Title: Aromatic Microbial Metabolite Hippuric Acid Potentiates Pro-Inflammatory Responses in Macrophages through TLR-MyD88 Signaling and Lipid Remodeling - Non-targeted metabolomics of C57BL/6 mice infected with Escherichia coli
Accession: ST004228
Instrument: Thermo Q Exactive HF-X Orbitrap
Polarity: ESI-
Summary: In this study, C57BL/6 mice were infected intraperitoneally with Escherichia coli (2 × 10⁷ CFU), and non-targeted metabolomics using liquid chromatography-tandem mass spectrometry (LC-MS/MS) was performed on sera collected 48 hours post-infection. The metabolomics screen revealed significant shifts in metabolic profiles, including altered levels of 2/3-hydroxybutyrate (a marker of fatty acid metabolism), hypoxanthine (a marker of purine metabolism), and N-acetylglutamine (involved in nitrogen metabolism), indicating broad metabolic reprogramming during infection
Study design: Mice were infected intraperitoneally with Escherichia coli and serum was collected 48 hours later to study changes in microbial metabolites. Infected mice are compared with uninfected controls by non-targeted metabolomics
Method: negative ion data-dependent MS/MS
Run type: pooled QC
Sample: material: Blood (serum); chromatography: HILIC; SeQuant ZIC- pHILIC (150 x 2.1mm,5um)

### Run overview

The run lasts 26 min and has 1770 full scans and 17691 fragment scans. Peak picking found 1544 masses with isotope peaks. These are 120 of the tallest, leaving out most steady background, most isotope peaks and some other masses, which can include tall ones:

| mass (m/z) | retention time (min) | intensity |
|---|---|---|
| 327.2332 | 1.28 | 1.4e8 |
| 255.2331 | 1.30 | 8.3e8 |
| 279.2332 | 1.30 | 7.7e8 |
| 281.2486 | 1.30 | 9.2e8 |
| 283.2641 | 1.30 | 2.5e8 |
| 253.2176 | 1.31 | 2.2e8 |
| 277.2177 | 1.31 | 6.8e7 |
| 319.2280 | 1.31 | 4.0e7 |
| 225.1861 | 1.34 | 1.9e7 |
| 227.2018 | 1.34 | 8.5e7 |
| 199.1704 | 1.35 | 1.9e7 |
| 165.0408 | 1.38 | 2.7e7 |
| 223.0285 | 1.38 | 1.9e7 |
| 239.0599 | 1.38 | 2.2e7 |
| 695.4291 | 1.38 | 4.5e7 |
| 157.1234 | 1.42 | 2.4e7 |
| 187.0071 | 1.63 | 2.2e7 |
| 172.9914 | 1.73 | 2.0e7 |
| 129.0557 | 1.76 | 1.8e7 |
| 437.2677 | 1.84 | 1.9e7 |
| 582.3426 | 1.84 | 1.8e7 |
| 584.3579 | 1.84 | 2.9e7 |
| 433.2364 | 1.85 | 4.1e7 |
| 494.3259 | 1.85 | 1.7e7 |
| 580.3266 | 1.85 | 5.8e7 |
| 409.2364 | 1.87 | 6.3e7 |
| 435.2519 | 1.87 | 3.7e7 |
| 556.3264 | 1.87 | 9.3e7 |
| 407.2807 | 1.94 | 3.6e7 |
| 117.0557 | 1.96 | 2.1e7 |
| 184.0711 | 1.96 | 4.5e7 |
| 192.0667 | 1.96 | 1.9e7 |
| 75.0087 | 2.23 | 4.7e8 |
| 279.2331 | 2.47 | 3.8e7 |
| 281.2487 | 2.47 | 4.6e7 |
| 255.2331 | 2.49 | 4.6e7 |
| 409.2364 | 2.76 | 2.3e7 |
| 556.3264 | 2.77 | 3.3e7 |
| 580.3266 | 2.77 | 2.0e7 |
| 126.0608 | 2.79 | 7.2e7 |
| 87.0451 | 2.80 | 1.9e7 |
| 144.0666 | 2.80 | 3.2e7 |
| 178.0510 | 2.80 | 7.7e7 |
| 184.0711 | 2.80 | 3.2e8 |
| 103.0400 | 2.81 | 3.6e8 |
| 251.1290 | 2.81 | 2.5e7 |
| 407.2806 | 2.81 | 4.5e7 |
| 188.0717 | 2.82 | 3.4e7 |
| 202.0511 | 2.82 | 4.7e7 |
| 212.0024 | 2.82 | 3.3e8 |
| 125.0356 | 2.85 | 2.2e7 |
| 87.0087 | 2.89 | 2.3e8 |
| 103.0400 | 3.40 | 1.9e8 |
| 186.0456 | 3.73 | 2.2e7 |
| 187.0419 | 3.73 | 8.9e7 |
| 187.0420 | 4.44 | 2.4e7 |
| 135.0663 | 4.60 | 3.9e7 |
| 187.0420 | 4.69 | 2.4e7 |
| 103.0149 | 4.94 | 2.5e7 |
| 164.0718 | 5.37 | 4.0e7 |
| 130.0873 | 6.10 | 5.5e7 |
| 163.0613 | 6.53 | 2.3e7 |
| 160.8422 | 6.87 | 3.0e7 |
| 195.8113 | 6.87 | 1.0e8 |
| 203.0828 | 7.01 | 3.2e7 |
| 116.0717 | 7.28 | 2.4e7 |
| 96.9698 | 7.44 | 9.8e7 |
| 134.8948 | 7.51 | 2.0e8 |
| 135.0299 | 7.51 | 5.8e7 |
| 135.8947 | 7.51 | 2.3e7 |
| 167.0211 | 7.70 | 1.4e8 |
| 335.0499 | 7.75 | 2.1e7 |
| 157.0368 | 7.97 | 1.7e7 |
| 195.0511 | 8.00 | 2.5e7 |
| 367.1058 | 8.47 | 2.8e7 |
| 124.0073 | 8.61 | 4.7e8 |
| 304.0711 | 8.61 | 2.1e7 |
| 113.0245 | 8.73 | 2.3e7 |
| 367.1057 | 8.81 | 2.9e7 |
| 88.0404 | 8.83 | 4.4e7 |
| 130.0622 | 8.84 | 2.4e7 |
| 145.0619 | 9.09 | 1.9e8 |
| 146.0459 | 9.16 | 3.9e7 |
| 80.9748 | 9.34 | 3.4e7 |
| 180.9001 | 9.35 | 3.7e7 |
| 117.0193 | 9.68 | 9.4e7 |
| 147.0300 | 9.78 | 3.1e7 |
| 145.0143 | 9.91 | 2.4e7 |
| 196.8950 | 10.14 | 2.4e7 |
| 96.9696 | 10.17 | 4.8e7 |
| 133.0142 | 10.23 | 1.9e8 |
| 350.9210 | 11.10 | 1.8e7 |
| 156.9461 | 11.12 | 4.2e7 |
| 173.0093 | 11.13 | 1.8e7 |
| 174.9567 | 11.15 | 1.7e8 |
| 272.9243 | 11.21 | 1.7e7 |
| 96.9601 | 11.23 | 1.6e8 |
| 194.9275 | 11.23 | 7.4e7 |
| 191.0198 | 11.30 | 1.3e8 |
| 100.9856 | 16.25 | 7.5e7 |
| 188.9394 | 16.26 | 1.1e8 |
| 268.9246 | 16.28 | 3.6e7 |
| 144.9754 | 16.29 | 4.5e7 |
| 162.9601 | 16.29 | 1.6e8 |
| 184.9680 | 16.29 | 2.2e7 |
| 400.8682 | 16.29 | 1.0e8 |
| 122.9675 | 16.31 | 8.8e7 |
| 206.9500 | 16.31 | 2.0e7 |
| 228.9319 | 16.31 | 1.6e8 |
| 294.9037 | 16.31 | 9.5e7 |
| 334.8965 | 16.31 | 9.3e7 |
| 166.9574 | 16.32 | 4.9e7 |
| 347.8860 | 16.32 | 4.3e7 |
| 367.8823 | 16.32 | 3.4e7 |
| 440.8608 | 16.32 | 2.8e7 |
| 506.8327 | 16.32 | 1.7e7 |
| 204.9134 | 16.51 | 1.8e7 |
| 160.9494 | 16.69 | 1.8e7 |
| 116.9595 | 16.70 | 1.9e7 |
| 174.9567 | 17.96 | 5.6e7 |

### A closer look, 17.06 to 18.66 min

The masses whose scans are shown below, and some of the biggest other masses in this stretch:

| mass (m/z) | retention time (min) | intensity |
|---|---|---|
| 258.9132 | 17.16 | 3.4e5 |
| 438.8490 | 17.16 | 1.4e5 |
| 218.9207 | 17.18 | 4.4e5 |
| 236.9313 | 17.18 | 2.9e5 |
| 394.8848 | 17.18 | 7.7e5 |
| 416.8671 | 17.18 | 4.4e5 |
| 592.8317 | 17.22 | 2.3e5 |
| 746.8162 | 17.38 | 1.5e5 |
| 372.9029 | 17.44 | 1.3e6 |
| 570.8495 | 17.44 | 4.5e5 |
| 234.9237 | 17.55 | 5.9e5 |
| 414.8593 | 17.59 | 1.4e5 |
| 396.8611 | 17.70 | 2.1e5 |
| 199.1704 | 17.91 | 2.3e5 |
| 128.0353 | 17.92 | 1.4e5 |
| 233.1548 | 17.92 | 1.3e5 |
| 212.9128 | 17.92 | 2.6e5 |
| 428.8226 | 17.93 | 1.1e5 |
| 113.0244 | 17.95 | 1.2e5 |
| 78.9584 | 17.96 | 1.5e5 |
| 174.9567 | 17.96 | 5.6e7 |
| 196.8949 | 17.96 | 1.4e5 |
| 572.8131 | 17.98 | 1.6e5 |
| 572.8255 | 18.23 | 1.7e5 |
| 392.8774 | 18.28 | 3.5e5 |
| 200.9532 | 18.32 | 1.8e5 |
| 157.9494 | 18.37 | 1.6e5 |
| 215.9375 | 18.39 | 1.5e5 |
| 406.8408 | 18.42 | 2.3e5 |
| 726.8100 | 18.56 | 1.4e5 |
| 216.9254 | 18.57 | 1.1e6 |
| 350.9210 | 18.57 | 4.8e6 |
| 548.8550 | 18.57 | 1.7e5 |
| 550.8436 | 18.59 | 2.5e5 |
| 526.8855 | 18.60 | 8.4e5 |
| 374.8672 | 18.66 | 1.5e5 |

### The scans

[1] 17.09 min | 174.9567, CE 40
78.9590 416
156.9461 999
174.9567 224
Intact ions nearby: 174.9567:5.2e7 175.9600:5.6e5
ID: [M-H]- of CH6O6P2, probably Medronic acid, O=P(O)(O)CP(=O)(O)O. Class: Organic phosphonic acids and derivatives.
Peaks: 78.9590 = O3P- metaphosphate | 156.9461 = CH3O5P2- (loss of H2O) | 174.9567 = CH5O6P2- (precursor)
Candidates for CH6O6P2 [M-H]-, with the chance of each: Medronic acid, O=P(O)(O)CP(=O)(O)O 81% | none of these 19%

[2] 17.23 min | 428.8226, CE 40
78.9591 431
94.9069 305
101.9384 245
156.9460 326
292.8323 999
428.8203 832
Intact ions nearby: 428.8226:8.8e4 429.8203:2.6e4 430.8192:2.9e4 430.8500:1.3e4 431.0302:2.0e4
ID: Likely inorganic or metal-containing ion.

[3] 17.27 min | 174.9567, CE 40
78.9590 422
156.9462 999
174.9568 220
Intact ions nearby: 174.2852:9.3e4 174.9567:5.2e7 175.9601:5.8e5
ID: [M-H]- of CH6O6P2, probably Medronic acid, O=P(O)(O)CP(=O)(O)O. Class: Organic phosphonic acids and derivatives.
Peaks: 78.9590 = O3P- metaphosphate | 156.9462 = CH3O5P2- (loss of H2O) | 174.9568 = CH5O6P2- (precursor)
Candidates for CH6O6P2 [M-H]-, with the chance of each: Medronic acid, O=P(O)(O)CP(=O)(O)O 81% | none of these 19%

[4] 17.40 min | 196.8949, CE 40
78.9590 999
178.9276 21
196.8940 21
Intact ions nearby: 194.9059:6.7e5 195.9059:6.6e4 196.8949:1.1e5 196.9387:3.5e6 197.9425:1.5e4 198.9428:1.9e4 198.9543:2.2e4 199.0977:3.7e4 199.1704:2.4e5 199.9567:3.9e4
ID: Likely inorganic or metal-containing ion. The spectrum may be mixed.

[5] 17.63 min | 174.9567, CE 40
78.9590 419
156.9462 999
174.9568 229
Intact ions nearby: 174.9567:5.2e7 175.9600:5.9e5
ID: [M-H]- of CH6O6P2, probably Medronic acid, O=P(O)(O)CP(=O)(O)O. Class: Organic phosphonic acids and derivatives.
Peaks: 78.9590 = O3P- metaphosphate | 156.9462 = CH3O5P2- (loss of H2O) | 174.9568 = CH5O6P2- (precursor)
Candidates for CH6O6P2 [M-H]-, with the chance of each: Medronic acid, O=P(O)(O)CP(=O)(O)O 81% | none of these 19%

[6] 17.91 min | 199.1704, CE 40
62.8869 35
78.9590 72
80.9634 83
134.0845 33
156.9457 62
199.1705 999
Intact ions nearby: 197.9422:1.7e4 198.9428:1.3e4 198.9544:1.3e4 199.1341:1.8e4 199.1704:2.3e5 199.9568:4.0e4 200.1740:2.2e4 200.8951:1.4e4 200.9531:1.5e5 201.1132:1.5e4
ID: The ion is C12H23O2-.

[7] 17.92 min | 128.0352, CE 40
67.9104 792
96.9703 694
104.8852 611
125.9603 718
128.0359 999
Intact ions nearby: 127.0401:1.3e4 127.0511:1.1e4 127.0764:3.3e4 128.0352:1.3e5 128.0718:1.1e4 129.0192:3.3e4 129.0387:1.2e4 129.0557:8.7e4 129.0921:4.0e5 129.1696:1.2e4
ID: Best ion formula, uncertain: C5H6NO3-. Some main peaks are unassigned, so the spectrum may be mixed.

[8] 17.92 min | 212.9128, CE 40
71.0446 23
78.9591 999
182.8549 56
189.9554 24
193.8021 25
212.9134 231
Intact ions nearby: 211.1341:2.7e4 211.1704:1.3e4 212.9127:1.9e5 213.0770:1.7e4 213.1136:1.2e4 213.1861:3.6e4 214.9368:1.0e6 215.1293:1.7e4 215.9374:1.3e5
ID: Likely inorganic or metal-containing ion.

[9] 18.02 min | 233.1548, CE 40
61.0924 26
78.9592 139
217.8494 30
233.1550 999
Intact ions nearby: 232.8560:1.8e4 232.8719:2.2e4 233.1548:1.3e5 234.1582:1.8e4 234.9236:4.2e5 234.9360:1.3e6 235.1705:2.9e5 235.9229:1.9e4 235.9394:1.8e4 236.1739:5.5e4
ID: Best ion formula, uncertain: C15H21O2-.

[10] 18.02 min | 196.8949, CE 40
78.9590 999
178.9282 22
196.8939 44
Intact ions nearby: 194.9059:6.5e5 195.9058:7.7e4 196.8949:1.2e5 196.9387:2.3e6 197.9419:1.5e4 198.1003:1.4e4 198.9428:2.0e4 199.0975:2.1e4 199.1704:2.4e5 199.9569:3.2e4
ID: Likely inorganic or metal-containing ion. The spectrum may be mixed.

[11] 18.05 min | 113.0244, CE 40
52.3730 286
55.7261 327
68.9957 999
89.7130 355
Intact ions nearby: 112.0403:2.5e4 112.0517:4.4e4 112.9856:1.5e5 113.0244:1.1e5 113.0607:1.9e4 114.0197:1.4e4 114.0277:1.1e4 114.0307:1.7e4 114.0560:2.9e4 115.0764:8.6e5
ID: The ion is C5H5O3-. A better scan would help confirm this. Some main peaks are unassigned, so the spectrum may be mixed. The spectrum may be mixed.

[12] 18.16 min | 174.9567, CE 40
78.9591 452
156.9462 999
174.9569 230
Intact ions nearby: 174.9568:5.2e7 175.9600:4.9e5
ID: [M-H]- of CH6O6P2, probably Medronic acid, O=P(O)(O)CP(=O)(O)O. Class: Organic phosphonic acids and derivatives.
Peaks: 78.9591 = O3P- metaphosphate | 156.9462 = CH3O5P2- (loss of H2O) | 174.9569 = CH5O6P2- (precursor)
Candidates for CH6O6P2 [M-H]-, with the chance of each: Medronic acid, O=P(O)(O)CP(=O)(O)O 81% | none of these 19%

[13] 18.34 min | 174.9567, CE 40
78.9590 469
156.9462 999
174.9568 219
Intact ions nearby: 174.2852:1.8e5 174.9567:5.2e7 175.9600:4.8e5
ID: [M-H]- of CH6O6P2, probably Medronic acid, O=P(O)(O)CP(=O)(O)O. Class: Organic phosphonic acids and derivatives.
Peaks: 78.9590 = O3P- metaphosphate | 156.9462 = CH3O5P2- (loss of H2O) | 174.9568 = CH5O6P2- (precursor)
Candidates for CH6O6P2 [M-H]-, with the chance of each: Medronic acid, O=P(O)(O)CP(=O)(O)O 81% | none of these 19%

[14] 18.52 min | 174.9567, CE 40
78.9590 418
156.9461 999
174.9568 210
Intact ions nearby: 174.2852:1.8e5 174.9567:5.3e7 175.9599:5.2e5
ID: [M-H]- of CH6O6P2, probably Medronic acid, O=P(O)(O)CP(=O)(O)O. Class: Organic phosphonic acids and derivatives.
Peaks: 78.9590 = O3P- metaphosphate | 156.9461 = CH3O5P2- (loss of H2O) | 174.9568 = CH5O6P2- (precursor)
Candidates for CH6O6P2 [M-H]-, with the chance of each: Medronic acid, O=P(O)(O)CP(=O)(O)O 81% | none of these 19%

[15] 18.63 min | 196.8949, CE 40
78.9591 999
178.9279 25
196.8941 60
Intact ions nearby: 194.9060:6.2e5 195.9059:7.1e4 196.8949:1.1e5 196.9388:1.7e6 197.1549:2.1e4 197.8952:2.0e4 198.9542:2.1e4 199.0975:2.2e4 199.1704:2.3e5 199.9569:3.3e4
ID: Likely inorganic or metal-containing ion. The spectrum may be mixed.

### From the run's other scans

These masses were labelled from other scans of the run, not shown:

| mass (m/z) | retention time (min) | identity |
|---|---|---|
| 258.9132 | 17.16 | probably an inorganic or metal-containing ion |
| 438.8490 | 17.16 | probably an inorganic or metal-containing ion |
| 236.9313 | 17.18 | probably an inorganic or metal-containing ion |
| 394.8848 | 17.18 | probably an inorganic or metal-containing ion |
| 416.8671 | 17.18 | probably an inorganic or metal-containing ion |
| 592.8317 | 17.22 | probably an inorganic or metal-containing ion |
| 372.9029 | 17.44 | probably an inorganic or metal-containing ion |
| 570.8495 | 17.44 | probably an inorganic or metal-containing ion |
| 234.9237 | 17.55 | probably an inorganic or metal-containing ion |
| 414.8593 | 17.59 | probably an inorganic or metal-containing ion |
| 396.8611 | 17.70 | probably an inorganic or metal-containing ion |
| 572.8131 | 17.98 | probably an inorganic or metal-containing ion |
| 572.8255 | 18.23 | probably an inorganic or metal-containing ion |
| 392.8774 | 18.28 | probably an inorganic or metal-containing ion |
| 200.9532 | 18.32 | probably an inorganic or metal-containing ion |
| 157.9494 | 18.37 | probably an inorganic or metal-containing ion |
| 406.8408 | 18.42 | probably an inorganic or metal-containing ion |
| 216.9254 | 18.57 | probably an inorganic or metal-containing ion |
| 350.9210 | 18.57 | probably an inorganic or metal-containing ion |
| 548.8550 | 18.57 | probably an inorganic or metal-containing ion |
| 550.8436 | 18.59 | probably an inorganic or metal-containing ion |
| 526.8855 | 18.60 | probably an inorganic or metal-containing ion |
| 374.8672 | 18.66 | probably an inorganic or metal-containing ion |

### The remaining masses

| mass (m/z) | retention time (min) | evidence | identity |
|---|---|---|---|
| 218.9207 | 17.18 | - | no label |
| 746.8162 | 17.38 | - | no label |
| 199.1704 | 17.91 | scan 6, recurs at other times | probably C12H23O2- (perhaps background, or a peak's tail) |
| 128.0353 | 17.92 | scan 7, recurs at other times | tentatively C5H6NO3- (the spectrum may be mixed) (perhaps background, or a peak's tail) |
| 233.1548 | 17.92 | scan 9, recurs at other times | tentatively C15H21O2- (perhaps background, or a peak's tail) |
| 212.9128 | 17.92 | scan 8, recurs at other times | probably an inorganic or metal-containing ion (perhaps background, or a peak's tail) |
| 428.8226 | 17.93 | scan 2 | probably an inorganic or metal-containing ion |
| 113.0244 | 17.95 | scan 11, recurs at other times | probably C5H5O3- (the spectrum may be mixed) (perhaps background, or a peak's tail) |
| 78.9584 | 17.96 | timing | probably an in-source fragment of the molecule that gives 174.9567 (likely Medronic acid) |
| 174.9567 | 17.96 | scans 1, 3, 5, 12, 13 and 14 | likely Medronic acid, CH6O6P2 [M-H]- |
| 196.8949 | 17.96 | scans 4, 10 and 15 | probably an inorganic or metal-containing ion |
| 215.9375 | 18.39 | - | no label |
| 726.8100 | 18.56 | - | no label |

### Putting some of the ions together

- At 17.96 min, 2 masses probably come from one molecule, likely Medronic acid (CH6O6P2): 174.9567 [M-H]- and 78.9584 fragment.